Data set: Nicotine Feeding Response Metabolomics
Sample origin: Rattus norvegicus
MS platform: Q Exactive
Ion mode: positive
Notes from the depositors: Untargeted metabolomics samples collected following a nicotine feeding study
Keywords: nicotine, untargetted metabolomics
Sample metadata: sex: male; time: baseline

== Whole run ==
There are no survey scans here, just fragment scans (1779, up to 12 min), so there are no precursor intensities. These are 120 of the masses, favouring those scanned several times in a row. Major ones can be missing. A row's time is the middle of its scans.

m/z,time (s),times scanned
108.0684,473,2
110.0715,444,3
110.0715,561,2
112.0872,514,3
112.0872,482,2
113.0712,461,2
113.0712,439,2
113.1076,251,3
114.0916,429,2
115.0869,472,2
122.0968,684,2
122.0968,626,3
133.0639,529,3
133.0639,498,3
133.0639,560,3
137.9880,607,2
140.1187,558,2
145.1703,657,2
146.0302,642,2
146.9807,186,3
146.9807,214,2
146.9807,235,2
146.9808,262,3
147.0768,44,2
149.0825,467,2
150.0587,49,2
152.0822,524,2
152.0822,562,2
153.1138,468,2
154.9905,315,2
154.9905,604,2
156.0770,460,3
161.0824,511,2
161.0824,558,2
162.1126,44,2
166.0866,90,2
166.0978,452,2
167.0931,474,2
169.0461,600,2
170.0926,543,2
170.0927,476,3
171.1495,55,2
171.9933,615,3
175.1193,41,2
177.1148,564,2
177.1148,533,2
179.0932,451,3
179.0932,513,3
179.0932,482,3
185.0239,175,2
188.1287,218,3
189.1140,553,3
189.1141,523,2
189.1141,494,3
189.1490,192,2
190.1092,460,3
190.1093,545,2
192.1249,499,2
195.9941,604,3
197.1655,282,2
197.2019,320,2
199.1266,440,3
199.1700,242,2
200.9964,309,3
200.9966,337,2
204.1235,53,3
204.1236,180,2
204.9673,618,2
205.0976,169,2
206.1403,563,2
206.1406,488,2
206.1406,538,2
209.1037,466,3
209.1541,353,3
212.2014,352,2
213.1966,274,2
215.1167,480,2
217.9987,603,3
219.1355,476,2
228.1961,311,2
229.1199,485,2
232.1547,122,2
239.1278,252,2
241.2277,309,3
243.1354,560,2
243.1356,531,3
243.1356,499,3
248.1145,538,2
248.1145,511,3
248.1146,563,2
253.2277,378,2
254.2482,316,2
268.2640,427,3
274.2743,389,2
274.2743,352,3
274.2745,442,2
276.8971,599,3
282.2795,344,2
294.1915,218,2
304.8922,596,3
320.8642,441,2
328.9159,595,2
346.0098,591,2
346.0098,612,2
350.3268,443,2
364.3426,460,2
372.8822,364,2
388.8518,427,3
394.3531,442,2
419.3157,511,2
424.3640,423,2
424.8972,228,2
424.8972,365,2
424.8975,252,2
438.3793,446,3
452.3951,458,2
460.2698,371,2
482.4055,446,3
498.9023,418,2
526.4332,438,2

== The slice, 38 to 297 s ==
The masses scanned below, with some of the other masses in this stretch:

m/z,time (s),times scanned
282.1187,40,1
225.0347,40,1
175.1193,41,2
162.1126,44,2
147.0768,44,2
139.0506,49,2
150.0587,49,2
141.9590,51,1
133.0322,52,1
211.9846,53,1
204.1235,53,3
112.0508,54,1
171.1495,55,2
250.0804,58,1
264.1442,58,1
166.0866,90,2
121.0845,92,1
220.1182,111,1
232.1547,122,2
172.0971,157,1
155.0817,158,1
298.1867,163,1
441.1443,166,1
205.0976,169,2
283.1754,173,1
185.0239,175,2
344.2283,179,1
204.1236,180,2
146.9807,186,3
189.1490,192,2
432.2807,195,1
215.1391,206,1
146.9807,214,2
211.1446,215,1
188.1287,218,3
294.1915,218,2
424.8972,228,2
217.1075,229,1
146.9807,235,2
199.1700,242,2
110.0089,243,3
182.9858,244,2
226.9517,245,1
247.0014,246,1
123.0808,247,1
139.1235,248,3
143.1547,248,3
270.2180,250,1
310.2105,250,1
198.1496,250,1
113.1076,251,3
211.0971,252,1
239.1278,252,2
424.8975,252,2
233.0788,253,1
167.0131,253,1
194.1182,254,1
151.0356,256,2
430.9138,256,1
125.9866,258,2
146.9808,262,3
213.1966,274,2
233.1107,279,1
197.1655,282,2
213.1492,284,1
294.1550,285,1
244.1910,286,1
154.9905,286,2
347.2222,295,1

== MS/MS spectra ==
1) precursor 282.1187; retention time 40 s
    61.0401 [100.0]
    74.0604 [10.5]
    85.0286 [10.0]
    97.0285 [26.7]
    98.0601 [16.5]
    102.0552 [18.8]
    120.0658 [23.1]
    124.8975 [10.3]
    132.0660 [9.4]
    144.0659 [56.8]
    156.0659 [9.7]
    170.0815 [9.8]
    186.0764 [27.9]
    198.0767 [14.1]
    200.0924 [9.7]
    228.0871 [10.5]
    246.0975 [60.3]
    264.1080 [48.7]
Likely formula C10H19NO8 ([M+H]+, ion C10H20NO8+).
Peaks:
  m/z 74.0604 C3H8NO+
  m/z 85.0286 C4H5O2+
  m/z 97.0285 C5H5O2+
  m/z 98.0601 C5H8NO+
  m/z 102.0552 C4H8NO2+
  m/z 120.0658 C4H10NO3+
  m/z 132.0660 C5H10NO3+
  m/z 144.0659 C6H10NO3+
  m/z 156.0659 C7H10NO3+
  m/z 170.0815 C8H12NO3+
  m/z 186.0764 C8H12NO4+
  m/z 198.0767 C9H12NO4+
  m/z 200.0924 C9H14NO4+
  m/z 228.0871 C10H14NO5+ loss of 3 H2O
  m/z 246.0975 C10H16NO6+ loss of 2 H2O
  m/z 264.1080 C10H18NO7+ loss of H2O
Chance of each structure for C10H19NO8 [M+H]+:
  CC(O)C(NCC1(O)OCC(O)C(O)C1O)C(=O)O 0.09
  CC(O)C(NCC(=O)C(O)C(O)C(O)CO)C(=O)O 0.06
  CC(O)C(NC(C=O)C(O)C(O)C(O)CO)C(=O)O (in silico) 0.06
  N-(1-Deoxy-1-fructosyl)threonine, CC(O)C(NCC1(O)OC(CO)C(O)C1O)C(=O)O 0.04
  something else 0.75

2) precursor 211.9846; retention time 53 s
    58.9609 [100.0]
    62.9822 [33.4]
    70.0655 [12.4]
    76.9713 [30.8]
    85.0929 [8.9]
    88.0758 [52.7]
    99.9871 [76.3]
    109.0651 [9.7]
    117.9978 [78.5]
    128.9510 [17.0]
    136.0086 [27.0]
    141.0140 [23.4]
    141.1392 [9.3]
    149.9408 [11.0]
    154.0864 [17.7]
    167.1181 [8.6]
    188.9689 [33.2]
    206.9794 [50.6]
Likely inorganic or metal-containing ion. This scan alone may not settle the call.

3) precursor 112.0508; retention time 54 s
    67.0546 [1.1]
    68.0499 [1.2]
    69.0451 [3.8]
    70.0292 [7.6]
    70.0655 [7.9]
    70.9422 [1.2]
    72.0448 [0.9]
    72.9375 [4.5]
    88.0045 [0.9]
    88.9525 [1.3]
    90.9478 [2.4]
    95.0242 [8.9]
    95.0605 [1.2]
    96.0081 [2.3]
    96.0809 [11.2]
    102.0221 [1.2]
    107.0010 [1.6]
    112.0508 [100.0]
Likely formula C4H5N3O ([M+H]+, ion C4H6N3O+).

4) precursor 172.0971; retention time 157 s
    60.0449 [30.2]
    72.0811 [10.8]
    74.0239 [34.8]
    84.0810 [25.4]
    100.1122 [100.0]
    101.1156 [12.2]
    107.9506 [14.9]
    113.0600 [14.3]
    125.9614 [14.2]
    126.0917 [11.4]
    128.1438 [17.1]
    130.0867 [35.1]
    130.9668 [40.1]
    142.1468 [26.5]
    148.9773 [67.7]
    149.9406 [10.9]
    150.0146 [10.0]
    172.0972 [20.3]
Likely formula C8H13NO3 ([M+H]+, ion C8H14NO3+). Likely class: Carboxylic acids and derivatives.
Peaks:
  m/z 60.0449 C2H6NO+
  m/z 72.0811 C4H10N+
  m/z 74.0239 C2H4NO2+ loss of C6H10O
  m/z 84.0810 C5H10N+ loss of C3H4O3
  m/z 100.1122 C6H14N+ loss of C2O3
  m/z 113.0600 C6H9O2+ loss of C2H5NO
  m/z 126.0917 C7H12NO+ loss of CH2O2
  m/z 130.0867 C6H12NO2+ loss of C2H2O
  m/z 172.0972 precursor

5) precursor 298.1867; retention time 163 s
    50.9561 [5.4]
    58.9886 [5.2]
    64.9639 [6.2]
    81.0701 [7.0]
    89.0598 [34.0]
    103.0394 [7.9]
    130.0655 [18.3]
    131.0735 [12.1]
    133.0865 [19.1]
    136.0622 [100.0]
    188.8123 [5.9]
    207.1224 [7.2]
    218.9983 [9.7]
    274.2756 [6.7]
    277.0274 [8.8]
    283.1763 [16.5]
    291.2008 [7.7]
Low-mass fragments fit 136.0622 C5H6N5+, 133.0865 C6H13O3+, 89.0598 C4H9O2+, 81.0701 C6H9+. Commonly read as 136.0622 (protonated adenine), 133.0865 (polyethylene glycol unit), 89.0598 (polyethylene glycol unit), though other structures fit. Formula: undetermined. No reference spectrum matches.

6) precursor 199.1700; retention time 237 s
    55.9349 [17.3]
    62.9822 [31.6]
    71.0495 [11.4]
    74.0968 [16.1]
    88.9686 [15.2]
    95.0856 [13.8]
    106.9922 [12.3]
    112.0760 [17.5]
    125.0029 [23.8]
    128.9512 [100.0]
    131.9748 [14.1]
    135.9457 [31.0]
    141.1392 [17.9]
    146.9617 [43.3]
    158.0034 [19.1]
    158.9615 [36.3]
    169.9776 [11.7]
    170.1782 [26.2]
Likely formula C12H22O2 ([M+H]+, ion C12H23O2+). Some main peaks are unassigned, so the spectrum may be mixed.

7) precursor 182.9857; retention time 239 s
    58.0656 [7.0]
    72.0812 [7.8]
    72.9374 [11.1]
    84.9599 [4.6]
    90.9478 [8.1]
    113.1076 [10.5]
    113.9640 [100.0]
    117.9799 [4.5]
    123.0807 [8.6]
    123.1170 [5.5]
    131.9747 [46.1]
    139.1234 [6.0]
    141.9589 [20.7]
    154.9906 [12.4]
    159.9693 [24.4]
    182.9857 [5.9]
Likely inorganic or metal-containing ion.

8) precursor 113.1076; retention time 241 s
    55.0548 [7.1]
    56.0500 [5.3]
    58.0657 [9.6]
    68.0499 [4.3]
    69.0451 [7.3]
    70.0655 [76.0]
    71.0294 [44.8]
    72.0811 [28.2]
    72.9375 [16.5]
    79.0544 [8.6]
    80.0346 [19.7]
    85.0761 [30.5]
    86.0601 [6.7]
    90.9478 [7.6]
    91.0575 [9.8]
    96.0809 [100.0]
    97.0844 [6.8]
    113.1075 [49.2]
Likely formula C6H12N2 ([M+H]+, ion C6H13N2+).
Peaks:
  m/z 55.0548 C4H7+ loss of C2H6N2
  m/z 56.0500 C3H6N+ loss of C3H7N
  m/z 58.0657 C3H8N+ loss of C3H5N
  m/z 68.0499 C4H6N+ loss of C2H7N
  m/z 69.0451 C3H5N2+ loss of C3H8
  m/z 70.0655 C4H8N+ loss of C2H5N
  m/z 72.0811 C4H10N+ loss of C2H3N
  m/z 85.0761 C4H9N2+ loss of C2H4
  m/z 96.0809 C6H10N+ loss of NH3
  m/z 113.1075 precursor

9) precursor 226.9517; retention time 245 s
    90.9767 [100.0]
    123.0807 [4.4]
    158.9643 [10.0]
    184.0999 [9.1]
Likely salt cluster ion.

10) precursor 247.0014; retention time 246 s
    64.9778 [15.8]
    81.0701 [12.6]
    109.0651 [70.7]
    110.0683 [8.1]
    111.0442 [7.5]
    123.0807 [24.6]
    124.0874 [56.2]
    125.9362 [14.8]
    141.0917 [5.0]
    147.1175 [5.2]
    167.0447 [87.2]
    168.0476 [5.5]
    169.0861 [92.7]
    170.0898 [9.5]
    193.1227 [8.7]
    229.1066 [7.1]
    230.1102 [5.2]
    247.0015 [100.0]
Mass differences fit SO3 to 167.0447. Low-mass fragments fit 111.0442 C6H7O2+. Formula: undetermined. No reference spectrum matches.

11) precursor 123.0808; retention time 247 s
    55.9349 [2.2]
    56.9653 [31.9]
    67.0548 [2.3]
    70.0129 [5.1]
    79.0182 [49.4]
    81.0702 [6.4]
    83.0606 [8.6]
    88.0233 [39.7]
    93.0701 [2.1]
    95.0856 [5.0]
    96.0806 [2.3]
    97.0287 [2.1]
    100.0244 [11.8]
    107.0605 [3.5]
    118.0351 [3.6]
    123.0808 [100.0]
Likely formula C8H10O ([M+H]+, ion C8H11O+).

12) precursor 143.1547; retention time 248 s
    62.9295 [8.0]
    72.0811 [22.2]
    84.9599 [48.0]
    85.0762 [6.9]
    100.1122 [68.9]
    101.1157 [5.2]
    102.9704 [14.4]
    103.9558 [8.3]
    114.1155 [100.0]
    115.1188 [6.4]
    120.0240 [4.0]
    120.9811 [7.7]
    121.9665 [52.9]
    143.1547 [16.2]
Likely formula C8H18N2 ([M+H]+, ion C8H19N2+).
Peaks:
  m/z 72.0811 C4H10N+ loss of C4H9N
  m/z 85.0762 C4H9N2+ loss of C4H10
  m/z 100.1122 C6H14N+ loss of C2H5N
  m/z 143.1547 precursor

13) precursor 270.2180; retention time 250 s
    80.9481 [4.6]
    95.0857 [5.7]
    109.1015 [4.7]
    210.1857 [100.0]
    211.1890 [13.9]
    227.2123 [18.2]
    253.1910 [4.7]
Likely formula C14H27N3O2 ([M+H]+, ion C14H28N3O2+).
Peaks:
  m/z 95.0857 C7H11+
  m/z 109.1015 C8H13+
  m/z 210.1857 C13H24NO+ loss of CH4N2O
  m/z 227.2123 C13H27N2O+ loss of HNCO
  m/z 253.1910 C14H25N2O2+ loss of NH3

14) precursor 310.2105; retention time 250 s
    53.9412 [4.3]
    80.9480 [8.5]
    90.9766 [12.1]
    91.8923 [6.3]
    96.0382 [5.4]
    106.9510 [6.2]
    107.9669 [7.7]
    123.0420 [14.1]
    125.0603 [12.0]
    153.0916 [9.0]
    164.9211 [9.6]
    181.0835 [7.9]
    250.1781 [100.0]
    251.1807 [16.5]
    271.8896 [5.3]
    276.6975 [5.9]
Formula: undetermined. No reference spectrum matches.

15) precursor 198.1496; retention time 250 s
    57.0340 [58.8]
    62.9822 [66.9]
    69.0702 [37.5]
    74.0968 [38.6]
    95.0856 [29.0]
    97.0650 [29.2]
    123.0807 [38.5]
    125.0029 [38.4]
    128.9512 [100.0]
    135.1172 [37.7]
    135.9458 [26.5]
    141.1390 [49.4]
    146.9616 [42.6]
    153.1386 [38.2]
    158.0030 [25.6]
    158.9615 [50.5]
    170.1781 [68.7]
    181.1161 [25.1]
Tentative composition C11H20NO2+. This scan alone may not settle the call. Some main peaks are unassigned, so the spectrum may be mixed.

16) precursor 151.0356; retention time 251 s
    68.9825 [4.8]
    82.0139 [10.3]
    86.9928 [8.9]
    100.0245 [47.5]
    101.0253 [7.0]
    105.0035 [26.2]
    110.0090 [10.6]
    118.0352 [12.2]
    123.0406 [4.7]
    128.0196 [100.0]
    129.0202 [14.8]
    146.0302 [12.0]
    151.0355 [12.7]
Likely magnesium adduct ion: MgC5H7N2O2+.

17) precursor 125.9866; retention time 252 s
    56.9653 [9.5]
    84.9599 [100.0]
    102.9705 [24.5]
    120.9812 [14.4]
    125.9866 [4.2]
Likely calcium adduct ion: CaC3H4NO2+.

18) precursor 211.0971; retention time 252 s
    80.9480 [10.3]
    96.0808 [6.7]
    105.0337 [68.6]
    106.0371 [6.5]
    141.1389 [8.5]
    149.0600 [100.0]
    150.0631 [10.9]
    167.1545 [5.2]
Likely formula C11H14O4 ([M+H]+, ion C11H15O4+). This scan alone may not settle the call.
Peaks:
  m/z 105.0337 C7H5O+
  m/z 149.0600 C9H9O2+ loss of C2H6O2
Chance of each structure for C11H14O4 [M+H]+:
  2-(2-Hydroxyethoxy)ethyl benzoate, O=C(OCCOCCO)c1ccccc1 0.34
  2-(methoxymethoxy)ethyl benzoate, COCOCCOC(=O)c1ccccc1 0.12
  something else 0.54

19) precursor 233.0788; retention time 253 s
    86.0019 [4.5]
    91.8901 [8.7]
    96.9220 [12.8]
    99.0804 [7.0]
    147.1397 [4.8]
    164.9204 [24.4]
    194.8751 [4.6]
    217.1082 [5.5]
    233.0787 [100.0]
Comes out with scan 18, and the two masses fit one molecule, C11H14O4, as [M+H]+ there and [M+Na]+ here. Without that clue: Likely inorganic or metal-containing ion. This scan alone may not settle the call.

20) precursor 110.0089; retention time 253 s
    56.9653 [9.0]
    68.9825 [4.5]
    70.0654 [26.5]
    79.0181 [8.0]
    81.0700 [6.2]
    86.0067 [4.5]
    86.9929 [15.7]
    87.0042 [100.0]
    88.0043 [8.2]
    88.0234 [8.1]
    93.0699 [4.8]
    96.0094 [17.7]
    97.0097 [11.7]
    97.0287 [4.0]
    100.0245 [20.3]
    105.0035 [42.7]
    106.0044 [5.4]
Likely magnesium adduct ion: MgC3H4NO2+.

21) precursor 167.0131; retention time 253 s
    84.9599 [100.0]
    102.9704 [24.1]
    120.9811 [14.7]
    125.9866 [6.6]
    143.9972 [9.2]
Likely inorganic or metal-containing ion.

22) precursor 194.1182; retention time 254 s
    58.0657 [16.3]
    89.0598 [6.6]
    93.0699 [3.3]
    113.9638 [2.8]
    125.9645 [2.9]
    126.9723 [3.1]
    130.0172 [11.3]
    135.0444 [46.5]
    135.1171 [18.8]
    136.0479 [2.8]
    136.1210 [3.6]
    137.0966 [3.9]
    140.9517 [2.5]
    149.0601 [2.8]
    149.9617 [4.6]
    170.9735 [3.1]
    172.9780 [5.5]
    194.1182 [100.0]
Tentative composition C11H16NO2+.
Peaks:
  m/z 58.0657 C3H8N+
  m/z 93.0699 C7H9+
  m/z 135.0444 C8H7O2+ loss of C3H9N
  m/z 135.1171 C10H15+ loss of CHNO2
  m/z 137.0966 C9H13O+ loss of C2H3NO
  m/z 149.0601 C9H9O2+ loss of C2H7N
  m/z 194.1182 precursor

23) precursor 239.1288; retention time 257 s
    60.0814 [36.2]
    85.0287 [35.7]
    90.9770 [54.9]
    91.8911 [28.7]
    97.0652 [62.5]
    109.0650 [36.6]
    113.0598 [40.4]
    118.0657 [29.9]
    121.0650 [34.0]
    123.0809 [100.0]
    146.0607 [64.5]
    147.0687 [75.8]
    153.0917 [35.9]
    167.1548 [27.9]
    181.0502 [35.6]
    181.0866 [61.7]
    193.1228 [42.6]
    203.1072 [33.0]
Tentative composition C13H19O4+. This scan alone may not settle the call.
Peaks:
  m/z 85.0287 C4H5O2+
  m/z 97.0652 C6H9O+
  m/z 109.0650 C7H9O+
  m/z 113.0598 C6H9O2+
  m/z 121.0650 C8H9O+
  m/z 123.0809 C8H11O+
  m/z 153.0917 C9H13O2+ loss of C4H6O2
  m/z 181.0502 C9H9O4+ loss of C4H10
  m/z 181.0866 C10H13O3+ loss of C3H6O
  m/z 193.1228 C12H17O2+ loss of CH2O2
  m/z 203.1072 C13H15O2+ loss of 2 H2O

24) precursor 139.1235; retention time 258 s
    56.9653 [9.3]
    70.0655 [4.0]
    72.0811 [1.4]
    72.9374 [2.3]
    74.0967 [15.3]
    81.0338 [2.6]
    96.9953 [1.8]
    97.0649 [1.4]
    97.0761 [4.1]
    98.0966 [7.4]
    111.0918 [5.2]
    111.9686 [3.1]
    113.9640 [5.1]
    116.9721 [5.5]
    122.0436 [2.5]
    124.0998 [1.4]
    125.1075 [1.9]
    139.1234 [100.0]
Tentative composition C8H15N2+. The call may need more than this one scan.
Peaks:
  m/z 70.0655 C4H8N+ loss of C4H7N
  m/z 72.0811 C4H10N+ loss of C4H5N
  m/z 74.0967 C4H12N+ loss of C4H3N
  m/z 97.0761 C5H9N2+ loss of C3H6
  m/z 98.0966 C6H12N+ loss of C2H3N
  m/z 111.0918 C6H11N2+ loss of C2H4
  m/z 125.1075 C7H13N2+ loss of CH2
  m/z 139.1234 precursor

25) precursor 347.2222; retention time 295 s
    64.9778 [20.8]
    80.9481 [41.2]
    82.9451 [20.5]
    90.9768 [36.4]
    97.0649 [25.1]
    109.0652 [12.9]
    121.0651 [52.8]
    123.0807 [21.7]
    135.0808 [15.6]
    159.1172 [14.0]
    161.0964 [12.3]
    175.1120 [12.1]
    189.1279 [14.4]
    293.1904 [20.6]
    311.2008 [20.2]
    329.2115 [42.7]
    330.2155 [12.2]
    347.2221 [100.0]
Tentatively Corticosterone, CC12CCC(=O)C=C1CCC1C2C(O)CC2(C)C(C(=O)CO)CCC12 (C21H30O4, [M+H]+). Likely class: Steroids and steroid derivatives.
Peaks:
  m/z 97.0649 C6H9O+
  m/z 109.0652 C7H9O+
  m/z 121.0651 C8H9O+
  m/z 123.0807 C8H11O+
  m/z 135.0808 C9H11O+
  m/z 159.1172 C12H15+
  m/z 161.0964 C11H13O+
  m/z 175.1120 C12H15O+
  m/z 189.1279 C13H17O+
  m/z 293.1904 C21H25O+ loss of 3 H2O
  m/z 311.2008 C21H27O2+ loss of 2 H2O
  m/z 329.2115 C21H29O3+ loss of H2O
  m/z 347.2221 precursor
Chance of each structure for C21H30O4 [M+H]+:
  Corticosterone, CC12CCC(=O)C=C1CCC1C2C(O)CC2(C)C(C(=O)CO)CCC12 0.63
  21-Deoxycortisol, CC(=O)C1(O)CCC2C3CCC4=CC(=O)CCC4(C)C3C(O)CC21C 0.11
  CC12CCC(=O)C=C1CCC1(C)C3CCC(C(=O)CO)C3CC(O)C21 0.07
  CC(=O)C1CCC2(O)C3CCC4=CC(=O)CCC4(C)C3C(O)CC12C 0.06
  something else 0.13

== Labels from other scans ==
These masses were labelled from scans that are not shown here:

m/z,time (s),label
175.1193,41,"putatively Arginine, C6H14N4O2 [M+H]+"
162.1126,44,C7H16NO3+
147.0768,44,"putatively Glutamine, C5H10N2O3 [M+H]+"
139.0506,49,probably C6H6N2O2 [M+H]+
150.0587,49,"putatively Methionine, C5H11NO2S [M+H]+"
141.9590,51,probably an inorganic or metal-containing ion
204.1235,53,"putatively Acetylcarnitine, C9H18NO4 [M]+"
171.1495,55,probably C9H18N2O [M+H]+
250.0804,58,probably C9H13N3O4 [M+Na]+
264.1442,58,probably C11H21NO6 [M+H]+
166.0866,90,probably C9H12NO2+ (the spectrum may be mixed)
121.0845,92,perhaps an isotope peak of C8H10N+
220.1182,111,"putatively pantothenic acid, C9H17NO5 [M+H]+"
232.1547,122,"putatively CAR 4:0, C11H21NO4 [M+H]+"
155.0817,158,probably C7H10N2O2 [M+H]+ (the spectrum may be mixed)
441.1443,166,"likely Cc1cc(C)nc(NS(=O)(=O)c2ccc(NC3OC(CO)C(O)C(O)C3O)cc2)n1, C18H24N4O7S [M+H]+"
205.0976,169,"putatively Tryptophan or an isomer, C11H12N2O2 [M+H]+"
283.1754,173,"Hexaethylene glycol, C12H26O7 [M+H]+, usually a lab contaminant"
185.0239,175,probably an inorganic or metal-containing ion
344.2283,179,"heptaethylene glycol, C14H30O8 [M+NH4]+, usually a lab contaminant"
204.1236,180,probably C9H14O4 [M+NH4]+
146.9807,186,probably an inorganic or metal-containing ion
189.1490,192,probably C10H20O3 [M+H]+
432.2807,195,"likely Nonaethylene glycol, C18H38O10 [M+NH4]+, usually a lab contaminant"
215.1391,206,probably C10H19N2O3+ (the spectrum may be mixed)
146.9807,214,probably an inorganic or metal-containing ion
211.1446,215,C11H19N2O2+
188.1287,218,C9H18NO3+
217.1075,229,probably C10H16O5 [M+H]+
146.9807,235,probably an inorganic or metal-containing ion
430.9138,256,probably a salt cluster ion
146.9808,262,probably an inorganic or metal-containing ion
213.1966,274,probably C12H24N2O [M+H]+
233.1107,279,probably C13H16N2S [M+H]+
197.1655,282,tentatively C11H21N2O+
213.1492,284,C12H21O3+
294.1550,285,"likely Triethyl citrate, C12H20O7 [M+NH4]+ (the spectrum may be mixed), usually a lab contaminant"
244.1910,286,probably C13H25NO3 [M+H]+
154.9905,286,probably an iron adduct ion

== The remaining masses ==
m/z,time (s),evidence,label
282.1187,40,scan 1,probably C10H19NO8 [M+H]+
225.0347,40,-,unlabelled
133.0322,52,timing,probably [M+H-NH3]+ of the molecule that gives 150.0587 (putatively Methionine)
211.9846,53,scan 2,probably an inorganic or metal-containing ion
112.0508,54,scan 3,probably C4H5N3O [M+H]+
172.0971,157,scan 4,probably C8H13NO3 [M+H]+
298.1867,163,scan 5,unlabelled
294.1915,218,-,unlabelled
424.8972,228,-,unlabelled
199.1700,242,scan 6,probably C12H22O2 [M+H]+ (the spectrum may be mixed)
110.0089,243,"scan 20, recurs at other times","probably a magnesium adduct ion (perhaps background, or a peak's tail)"
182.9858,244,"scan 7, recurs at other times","probably an inorganic or metal-containing ion (perhaps background, or a peak's tail)"
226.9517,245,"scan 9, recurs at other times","probably a salt cluster ion (perhaps background, or a peak's tail)"
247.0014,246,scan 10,unlabelled
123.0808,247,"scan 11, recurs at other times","probably C8H10O [M+H]+ (perhaps background, or a peak's tail)"
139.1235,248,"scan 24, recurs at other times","tentatively C8H15N2+ (perhaps background, or a peak's tail)"
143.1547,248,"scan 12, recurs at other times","probably C8H18N2 [M+H]+ (perhaps background, or a peak's tail)"
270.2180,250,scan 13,probably C14H27N3O2 [M+H]+
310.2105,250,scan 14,unlabelled
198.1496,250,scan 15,tentatively C11H20NO2+ (the spectrum may be mixed)
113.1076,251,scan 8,probably C6H12N2 [M+H]+
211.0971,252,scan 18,probably C11H14O4 [M+H]+
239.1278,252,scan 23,tentatively C13H19O4+
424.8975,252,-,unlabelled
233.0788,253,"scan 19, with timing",probably [M+Na]+ of the molecule that gives 211.0971 (C11H14O4)
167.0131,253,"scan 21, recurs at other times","probably an inorganic or metal-containing ion (perhaps background, or a peak's tail)"
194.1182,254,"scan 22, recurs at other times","tentatively C11H16NO2+ (perhaps background, or a peak's tail)"
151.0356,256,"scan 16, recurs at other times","probably a magnesium adduct ion (perhaps background, or a peak's tail)"
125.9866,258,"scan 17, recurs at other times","probably a calcium adduct ion (perhaps background, or a peak's tail)"
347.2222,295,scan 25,"tentatively Corticosterone, C21H30O4 [M+H]+"

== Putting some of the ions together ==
- At 49 s, 2 masses probably come from one molecule, putatively Methionine (C5H11NO2S): 150.0587 [M+H]+ and 133.0322 [M+H-NH3]+.
- At 252 s, 2 masses probably come from one molecule, C11H14O4: 211.0971 [M+H]+ and 233.0788 [M+Na]+.